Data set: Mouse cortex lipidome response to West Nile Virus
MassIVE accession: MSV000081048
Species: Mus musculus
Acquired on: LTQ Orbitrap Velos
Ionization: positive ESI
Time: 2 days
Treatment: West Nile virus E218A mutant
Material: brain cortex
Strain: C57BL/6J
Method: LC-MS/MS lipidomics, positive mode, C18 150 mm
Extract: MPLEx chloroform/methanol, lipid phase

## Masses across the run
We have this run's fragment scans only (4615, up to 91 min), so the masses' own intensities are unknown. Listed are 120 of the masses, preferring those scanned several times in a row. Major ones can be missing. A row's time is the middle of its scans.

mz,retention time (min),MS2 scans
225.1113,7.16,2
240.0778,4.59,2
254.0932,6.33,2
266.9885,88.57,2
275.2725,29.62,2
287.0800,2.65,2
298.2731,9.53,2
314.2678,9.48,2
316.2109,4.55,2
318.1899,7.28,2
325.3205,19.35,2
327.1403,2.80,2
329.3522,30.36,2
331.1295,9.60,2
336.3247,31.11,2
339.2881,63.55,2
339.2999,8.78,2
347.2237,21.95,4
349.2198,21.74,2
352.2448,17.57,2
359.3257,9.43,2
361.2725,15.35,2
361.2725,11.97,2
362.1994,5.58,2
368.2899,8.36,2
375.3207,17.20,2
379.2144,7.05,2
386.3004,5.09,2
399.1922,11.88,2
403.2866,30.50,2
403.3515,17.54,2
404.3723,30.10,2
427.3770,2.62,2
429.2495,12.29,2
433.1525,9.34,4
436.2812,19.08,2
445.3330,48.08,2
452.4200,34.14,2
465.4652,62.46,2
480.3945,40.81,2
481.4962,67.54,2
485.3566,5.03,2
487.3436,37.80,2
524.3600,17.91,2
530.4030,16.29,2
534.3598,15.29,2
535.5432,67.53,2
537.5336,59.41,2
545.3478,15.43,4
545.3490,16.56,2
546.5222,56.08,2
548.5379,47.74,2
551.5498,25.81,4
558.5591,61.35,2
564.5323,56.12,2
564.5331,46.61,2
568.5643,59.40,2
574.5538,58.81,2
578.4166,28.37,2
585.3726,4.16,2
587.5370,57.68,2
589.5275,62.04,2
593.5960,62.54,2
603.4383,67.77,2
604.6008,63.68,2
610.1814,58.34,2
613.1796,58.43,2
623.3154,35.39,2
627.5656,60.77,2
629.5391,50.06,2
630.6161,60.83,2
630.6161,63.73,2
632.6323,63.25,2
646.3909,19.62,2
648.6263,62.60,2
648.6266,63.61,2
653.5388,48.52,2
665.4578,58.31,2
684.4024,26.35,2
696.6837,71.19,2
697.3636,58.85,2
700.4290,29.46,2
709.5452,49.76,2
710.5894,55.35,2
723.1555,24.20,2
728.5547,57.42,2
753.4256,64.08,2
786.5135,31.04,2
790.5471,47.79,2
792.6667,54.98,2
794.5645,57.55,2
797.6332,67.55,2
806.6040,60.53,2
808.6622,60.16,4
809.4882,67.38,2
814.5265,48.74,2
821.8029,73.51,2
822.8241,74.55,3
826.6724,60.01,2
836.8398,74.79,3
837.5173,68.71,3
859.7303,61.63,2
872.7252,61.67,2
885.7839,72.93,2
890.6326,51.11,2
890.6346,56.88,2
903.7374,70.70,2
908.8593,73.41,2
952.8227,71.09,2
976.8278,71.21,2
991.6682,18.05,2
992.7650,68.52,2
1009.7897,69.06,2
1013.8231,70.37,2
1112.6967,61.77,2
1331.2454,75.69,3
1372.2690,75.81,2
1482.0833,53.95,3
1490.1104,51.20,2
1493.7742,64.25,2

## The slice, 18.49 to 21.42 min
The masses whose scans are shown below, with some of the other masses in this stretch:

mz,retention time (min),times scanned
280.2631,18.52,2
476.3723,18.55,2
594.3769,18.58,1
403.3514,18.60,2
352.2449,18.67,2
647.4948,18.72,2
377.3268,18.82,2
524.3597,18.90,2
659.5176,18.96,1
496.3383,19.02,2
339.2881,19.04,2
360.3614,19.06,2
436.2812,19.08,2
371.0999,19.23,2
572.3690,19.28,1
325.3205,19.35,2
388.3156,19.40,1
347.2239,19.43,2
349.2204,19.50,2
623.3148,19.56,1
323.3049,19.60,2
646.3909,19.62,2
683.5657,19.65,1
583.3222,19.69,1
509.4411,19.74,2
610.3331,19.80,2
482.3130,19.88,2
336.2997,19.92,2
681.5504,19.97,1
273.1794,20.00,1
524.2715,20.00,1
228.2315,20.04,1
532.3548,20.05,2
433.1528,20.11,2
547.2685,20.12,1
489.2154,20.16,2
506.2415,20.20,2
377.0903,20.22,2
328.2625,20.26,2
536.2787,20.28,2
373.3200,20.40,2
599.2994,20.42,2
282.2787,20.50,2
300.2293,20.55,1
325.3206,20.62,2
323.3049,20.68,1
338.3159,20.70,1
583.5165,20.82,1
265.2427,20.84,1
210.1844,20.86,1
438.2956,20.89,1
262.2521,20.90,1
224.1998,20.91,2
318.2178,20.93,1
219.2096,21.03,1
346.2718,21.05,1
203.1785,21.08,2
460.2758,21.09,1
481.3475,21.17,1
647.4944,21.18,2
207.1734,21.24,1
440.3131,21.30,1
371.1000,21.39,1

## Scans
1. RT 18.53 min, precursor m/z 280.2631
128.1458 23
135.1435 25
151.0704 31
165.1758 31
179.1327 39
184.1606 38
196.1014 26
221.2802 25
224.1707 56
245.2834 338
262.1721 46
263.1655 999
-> The ion is C18H34NO+. This scan alone may not settle the call. Some main peaks are unassigned, so the spectrum may be mixed.

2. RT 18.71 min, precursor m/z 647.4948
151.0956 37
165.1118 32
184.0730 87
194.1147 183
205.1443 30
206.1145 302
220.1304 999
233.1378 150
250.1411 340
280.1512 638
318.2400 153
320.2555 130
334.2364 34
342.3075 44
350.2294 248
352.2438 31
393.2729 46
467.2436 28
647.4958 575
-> Likely formula C36H68N2O6 ([M+Na]+, ion C36H68N2NaO6+).
Assigned peaks: m/z 194.1147 C9H17NNaO2+; m/z 206.1145 C10H17NNaO2+; m/z 220.1304 C11H19NNaO2+; m/z 233.1378 C11H21O5+; m/z 250.1411 C12H21NNaO3+; m/z 280.1512 C13H23NNaO4+; m/z 318.2400 C18H33NNaO2+; m/z 320.2555 C18H35NNaO2+; m/z 350.2294 C18H33NNaO4+; m/z 647.4958 C36H68N2NaO6+ precursor

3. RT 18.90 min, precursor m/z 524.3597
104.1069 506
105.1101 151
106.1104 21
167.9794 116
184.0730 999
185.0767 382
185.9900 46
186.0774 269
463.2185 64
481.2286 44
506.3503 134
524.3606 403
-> Best ion formula, uncertain: C26H53NO7P+. Likely class: Glycerophospholipids. What was isolated is the M+2 isotope of that ion.

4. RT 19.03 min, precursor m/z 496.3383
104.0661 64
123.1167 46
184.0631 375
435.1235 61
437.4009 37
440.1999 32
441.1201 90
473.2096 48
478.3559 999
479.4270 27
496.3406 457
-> The ion is C24H51NO7P+. This scan alone may not settle the call.

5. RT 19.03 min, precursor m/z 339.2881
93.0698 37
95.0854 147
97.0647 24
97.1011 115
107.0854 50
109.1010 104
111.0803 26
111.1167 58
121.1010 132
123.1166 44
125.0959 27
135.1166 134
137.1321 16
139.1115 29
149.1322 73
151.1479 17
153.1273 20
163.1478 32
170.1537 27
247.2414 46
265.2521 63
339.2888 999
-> Likely formula C21H40O4 ([M+H-H2O]+, ion C21H39O3+).
Assigned peaks: m/z 93.0698 C7H9+; m/z 95.0854 C7H11+; m/z 97.0647 C6H9O+; m/z 97.1011 C7H13+; m/z 107.0854 C8H11+; m/z 109.1010 C8H13+; m/z 111.0803 C7H11O+; m/z 111.1167 C8H15+; m/z 121.1010 C9H13+; m/z 123.1166 C9H15+; m/z 125.0959 C8H13O+; m/z 135.1166 C10H15+; m/z 137.1321 C10H17+; m/z 139.1115 C9H15O+; m/z 149.1322 C11H17+; m/z 151.1479 C11H19+; m/z 153.1273 C10H17O+; m/z 163.1478 C12H19+; m/z 247.2414 C18H31+ (C3H8O3 lost); m/z 265.2521 C18H33O+ (C3H6O2 lost); m/z 339.2888 C21H39O3+ precursor

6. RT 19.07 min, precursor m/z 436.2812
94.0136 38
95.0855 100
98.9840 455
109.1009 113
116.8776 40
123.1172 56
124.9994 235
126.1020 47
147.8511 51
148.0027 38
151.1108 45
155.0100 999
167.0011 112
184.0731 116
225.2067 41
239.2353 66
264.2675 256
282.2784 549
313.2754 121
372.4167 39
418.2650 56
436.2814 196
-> Tentatively the lipid LPE O-16:2 (C21H42NO6P, [M+H]+).
Assigned peaks: m/z 95.0855 C7H11+; m/z 98.9840 H4O4P+; m/z 109.1009 C8H13+; m/z 123.1172 C9H15+; m/z 124.9994 C2H6O4P+; m/z 151.1108 C10H15O+; m/z 155.0100 C3H8O5P+; m/z 184.0731 C5H15NO4P+; m/z 264.2675 C18H34N+; m/z 282.2784 C18H36NO+; m/z 436.2814 C21H43NO6P+ precursor

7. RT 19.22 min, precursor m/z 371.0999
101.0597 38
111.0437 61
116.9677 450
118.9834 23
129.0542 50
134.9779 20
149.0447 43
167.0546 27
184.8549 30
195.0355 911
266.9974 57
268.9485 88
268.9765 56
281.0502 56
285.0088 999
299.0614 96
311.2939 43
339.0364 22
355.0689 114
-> Reads as siloxane background ion. This scan alone may not settle the call.

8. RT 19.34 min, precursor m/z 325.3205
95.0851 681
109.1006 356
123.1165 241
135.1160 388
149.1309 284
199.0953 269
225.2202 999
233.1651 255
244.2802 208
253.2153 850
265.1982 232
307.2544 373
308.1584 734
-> Best ion formula, uncertain: C20H41N2O+. This scan alone may not settle the call.

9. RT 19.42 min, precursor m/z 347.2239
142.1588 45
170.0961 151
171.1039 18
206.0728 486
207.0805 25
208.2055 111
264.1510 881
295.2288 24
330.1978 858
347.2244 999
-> Best ion formula, uncertain: C21H32ClN2+.
Assigned peaks: m/z 142.1588 C9H20N+; m/z 170.0961 C12H12N+; m/z 206.0728 C12H13ClN+; m/z 208.2055 C14H26N+; m/z 264.1510 C16H23ClN+ (C5H9N lost); m/z 330.1978 C21H29ClN+ (NH3 lost); m/z 347.2244 C21H32ClN2+ precursor

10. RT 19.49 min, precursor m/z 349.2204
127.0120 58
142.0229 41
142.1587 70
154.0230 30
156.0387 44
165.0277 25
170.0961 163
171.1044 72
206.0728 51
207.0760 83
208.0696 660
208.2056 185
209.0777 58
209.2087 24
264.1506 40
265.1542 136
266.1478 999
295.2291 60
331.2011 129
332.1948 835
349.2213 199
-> Neutral losses: NH3 to 332.1948. Small ions: 142.1587 C9H20N+. Formula candidates: C16H30N4NaO3+, score 0.11. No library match.

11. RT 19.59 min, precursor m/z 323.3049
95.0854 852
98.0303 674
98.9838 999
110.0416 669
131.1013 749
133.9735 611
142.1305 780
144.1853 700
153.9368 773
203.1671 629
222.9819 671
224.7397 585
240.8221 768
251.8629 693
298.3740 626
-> Best ion formula, uncertain: C20H39N2O+. This scan alone may not settle the call.

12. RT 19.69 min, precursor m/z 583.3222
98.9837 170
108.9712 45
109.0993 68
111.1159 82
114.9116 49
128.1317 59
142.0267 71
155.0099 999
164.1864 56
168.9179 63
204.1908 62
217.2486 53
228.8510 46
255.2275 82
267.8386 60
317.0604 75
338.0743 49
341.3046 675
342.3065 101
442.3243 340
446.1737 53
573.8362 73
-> The ion is C27H52O11P+. Likely class: Glycerophospholipids.
Assigned peaks: m/z 98.9837 H4O4P+; m/z 111.1159 C8H15+; m/z 155.0099 C3H8O5P+; m/z 341.3046 C21H41O3+

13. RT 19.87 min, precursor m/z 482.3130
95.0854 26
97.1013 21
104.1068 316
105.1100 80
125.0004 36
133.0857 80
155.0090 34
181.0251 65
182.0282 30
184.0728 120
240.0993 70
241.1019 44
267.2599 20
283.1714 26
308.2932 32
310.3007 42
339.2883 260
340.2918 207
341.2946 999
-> Neutral losses: C2H8NO4P to 341.2946. Small ions: 133.0857 C6H13O3+, 104.1068 C5H14NO+. No confident formula. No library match.

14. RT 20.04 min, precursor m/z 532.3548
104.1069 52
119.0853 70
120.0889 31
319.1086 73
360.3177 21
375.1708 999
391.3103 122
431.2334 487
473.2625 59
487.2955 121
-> Small ions: 119.0853 C9H11+, 104.1069 C5H14NO+. No confident formula. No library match.

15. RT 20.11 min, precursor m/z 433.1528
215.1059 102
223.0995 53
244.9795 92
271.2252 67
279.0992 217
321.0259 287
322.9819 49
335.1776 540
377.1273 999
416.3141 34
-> Neutral losses: H3PO4 to 335.1776. Formula candidates: C19H31O7P2+, score 0.26. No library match.

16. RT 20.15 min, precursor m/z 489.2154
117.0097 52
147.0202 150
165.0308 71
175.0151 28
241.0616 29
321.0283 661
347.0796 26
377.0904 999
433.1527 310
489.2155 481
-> Neutral losses: C4H8 to 433.1527. Formula candidates: C23H39O7P2+, score 0.27. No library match.

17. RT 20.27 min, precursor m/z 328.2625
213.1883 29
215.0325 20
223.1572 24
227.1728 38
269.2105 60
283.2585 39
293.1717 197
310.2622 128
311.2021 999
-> Best ion formula, uncertain: C22H34NO+. This scan alone may not settle the call. Some main peaks are unassigned, so the spectrum may be mixed.

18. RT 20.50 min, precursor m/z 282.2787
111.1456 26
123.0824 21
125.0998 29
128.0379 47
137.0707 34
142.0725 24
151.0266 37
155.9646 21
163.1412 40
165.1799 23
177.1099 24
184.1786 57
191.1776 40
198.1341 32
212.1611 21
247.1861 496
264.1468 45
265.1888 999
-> The ion is C18H36NO+. This scan alone may not settle the call. Some main peaks are unassigned, so the spectrum may be mixed.

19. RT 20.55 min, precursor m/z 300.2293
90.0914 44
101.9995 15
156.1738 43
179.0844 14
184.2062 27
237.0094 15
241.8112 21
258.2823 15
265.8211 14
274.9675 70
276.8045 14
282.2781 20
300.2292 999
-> Best ion formula, uncertain: C18H31NNaO+. Another ion of the same compound would help confirm this.

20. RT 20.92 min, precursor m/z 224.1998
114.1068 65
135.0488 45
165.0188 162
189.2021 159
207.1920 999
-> Best ion formula, uncertain: C14H26NO+. Some main peaks are unassigned, so the spectrum may be mixed.

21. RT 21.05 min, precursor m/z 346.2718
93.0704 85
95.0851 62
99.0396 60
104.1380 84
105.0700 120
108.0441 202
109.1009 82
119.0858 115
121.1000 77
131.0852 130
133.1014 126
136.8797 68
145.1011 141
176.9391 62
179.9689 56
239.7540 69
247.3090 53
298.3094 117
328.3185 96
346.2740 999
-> The ion is C22H36NO2+.
Assigned peaks: m/z 93.0704 C7H9+; m/z 95.0851 C7H11+; m/z 105.0700 C8H9+; m/z 108.0441 C6H6NO+; m/z 109.1009 C8H13+; m/z 119.0858 C9H11+; m/z 131.0852 C10H11+; m/z 133.1014 C10H13+; m/z 145.1011 C11H13+; m/z 346.2740 C22H36NO2+ precursor

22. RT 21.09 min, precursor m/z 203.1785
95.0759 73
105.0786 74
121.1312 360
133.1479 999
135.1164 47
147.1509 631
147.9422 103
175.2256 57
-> The ion is C15H23+. This scan alone may not settle the call. Some main peaks are unassigned, so the spectrum may be mixed.

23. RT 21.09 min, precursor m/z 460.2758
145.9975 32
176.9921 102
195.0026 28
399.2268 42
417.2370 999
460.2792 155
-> Tentatively the lipid LPE O-16:1 (C21H44NO6P, [M+Na]+).
Assigned peaks: m/z 176.9921 C3H7NaO5P+; m/z 399.2268 C19H37NaO5P+ (C2H7NO lost); m/z 417.2370 C19H39NaO6P+ (C2H5N lost); m/z 460.2792 C21H44NNaO6P+ precursor

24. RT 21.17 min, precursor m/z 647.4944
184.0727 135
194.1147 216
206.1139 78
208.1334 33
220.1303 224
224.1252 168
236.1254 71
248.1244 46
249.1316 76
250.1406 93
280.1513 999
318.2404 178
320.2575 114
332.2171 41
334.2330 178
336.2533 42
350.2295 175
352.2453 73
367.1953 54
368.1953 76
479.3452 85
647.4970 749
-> Best ion formula, uncertain: C36H68N2NaO6+. This scan alone may not settle the call.
Assigned peaks: m/z 194.1147 C9H17NNaO2+; m/z 206.1139 C10H17NNaO2+; m/z 220.1303 C11H19NNaO2+; m/z 224.1252 C10H19NNaO3+; m/z 236.1254 C11H19NNaO3+; m/z 248.1244 C12H19NNaO3+; m/z 250.1406 C12H21NNaO3+; m/z 280.1513 C13H23NNaO4+; m/z 318.2404 C18H33NNaO2+; m/z 320.2575 C20H34NO2+; m/z 336.2533 C20H34NO3+; m/z 350.2295 C18H33NNaO4+; m/z 352.2453 C18H35NNaO4+; m/z 647.4970 C36H68N2NaO6+ precursor

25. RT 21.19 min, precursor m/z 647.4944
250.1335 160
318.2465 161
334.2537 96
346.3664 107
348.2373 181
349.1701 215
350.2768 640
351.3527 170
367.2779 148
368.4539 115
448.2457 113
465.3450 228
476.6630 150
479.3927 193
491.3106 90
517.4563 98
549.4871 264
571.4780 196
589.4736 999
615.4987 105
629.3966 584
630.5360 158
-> Best ion formula, uncertain: C36H68N2NaO6+. This scan alone may not settle the call.

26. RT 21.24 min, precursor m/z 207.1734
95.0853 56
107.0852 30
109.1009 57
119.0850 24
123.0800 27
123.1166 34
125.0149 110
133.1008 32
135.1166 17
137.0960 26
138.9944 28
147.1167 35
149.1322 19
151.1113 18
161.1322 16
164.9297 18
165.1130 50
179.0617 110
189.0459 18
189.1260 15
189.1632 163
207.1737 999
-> Likely formula C14H22O ([M+H]+, ion C14H23O+).
Assigned peaks: m/z 95.0853 C7H11+; m/z 107.0852 C8H11+; m/z 109.1009 C8H13+ (C6H10O lost); m/z 119.0850 C9H11+ (C5H12O lost); m/z 123.0800 C8H11O+ (C6H12 lost); m/z 123.1166 C9H15+ (C5H8O lost); m/z 133.1008 C10H13+ (C4H10O lost); m/z 135.1166 C10H15+ (C4H8O lost); m/z 137.0960 C9H13O+ (C5H10 lost); m/z 147.1167 C11H15+ (C3H8O lost); m/z 149.1322 C11H17+ (C3H6O lost); m/z 151.1113 C10H15O+ (C4H8 lost); m/z 161.1322 C12H17+ (C2H6O lost); m/z 189.1632 C14H21+ (H2O lost); m/z 207.1737 C14H23O+ precursor

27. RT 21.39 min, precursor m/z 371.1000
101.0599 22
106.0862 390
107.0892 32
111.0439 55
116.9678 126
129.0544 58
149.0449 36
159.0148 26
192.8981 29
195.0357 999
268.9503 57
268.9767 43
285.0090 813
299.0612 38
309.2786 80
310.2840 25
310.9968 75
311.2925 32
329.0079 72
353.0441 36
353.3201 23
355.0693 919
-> Reads as siloxane background ion.

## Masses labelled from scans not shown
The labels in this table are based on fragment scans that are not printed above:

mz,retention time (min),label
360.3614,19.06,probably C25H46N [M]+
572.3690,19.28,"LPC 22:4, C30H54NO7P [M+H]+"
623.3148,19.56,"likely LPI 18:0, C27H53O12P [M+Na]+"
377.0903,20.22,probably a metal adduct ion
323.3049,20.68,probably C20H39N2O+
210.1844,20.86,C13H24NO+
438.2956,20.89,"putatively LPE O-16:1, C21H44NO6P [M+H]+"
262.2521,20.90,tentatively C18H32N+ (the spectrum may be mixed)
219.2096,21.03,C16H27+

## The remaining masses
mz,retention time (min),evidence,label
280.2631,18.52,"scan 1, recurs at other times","probably C18H34NO+ (the spectrum may be mixed) (perhaps background, or a peak's tail)"
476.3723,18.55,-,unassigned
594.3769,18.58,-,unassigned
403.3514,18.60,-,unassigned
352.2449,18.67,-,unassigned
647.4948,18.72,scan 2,probably C36H68N2O6 [M+Na]+
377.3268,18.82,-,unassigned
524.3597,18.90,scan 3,perhaps an isotope peak of C26H53NO7P+
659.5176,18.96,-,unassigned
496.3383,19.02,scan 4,probably C24H51NO7P+
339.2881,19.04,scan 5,probably C21H40O4 [M+H-H2O]+
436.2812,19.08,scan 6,"tentatively LPE O-16:2, C21H42NO6P [M+H]+"
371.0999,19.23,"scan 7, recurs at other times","probably a siloxane background ion (perhaps background, or a peak's tail)"
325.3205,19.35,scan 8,tentatively C20H41N2O+
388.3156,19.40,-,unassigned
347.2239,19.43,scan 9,tentatively C21H32ClN2+
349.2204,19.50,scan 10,unassigned
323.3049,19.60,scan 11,tentatively C20H39N2O+
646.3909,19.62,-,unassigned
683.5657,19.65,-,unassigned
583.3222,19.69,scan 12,C27H52O11P+
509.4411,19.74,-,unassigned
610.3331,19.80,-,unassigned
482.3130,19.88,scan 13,unassigned
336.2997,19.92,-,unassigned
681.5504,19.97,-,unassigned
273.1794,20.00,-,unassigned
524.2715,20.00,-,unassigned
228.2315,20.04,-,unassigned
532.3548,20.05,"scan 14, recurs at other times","unassigned (perhaps background, or a peak's tail)"
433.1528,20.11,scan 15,unassigned
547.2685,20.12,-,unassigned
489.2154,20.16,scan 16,unassigned
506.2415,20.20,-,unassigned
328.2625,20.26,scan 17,tentatively C22H34NO+ (the spectrum may be mixed)
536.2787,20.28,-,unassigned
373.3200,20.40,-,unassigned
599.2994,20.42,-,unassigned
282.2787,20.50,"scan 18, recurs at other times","probably C18H36NO+ (the spectrum may be mixed) (perhaps background, or a peak's tail)"
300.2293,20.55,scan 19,tentatively C18H31NNaO+
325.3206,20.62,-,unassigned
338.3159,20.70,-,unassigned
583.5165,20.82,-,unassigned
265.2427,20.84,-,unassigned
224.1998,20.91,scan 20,tentatively C14H26NO+ (the spectrum may be mixed)
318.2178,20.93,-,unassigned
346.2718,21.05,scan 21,C22H36NO2+
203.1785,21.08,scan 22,probably C15H23+ (the spectrum may be mixed)
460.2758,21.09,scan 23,"tentatively LPE O-16:1, C21H44NO6P [M+Na]+"
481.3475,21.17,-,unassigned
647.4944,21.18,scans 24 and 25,tentatively C36H68N2NaO6+
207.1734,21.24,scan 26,probably C14H22O [M+H]+
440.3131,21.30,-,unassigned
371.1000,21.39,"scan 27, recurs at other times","probably a siloxane background ion (perhaps background, or a peak's tail)"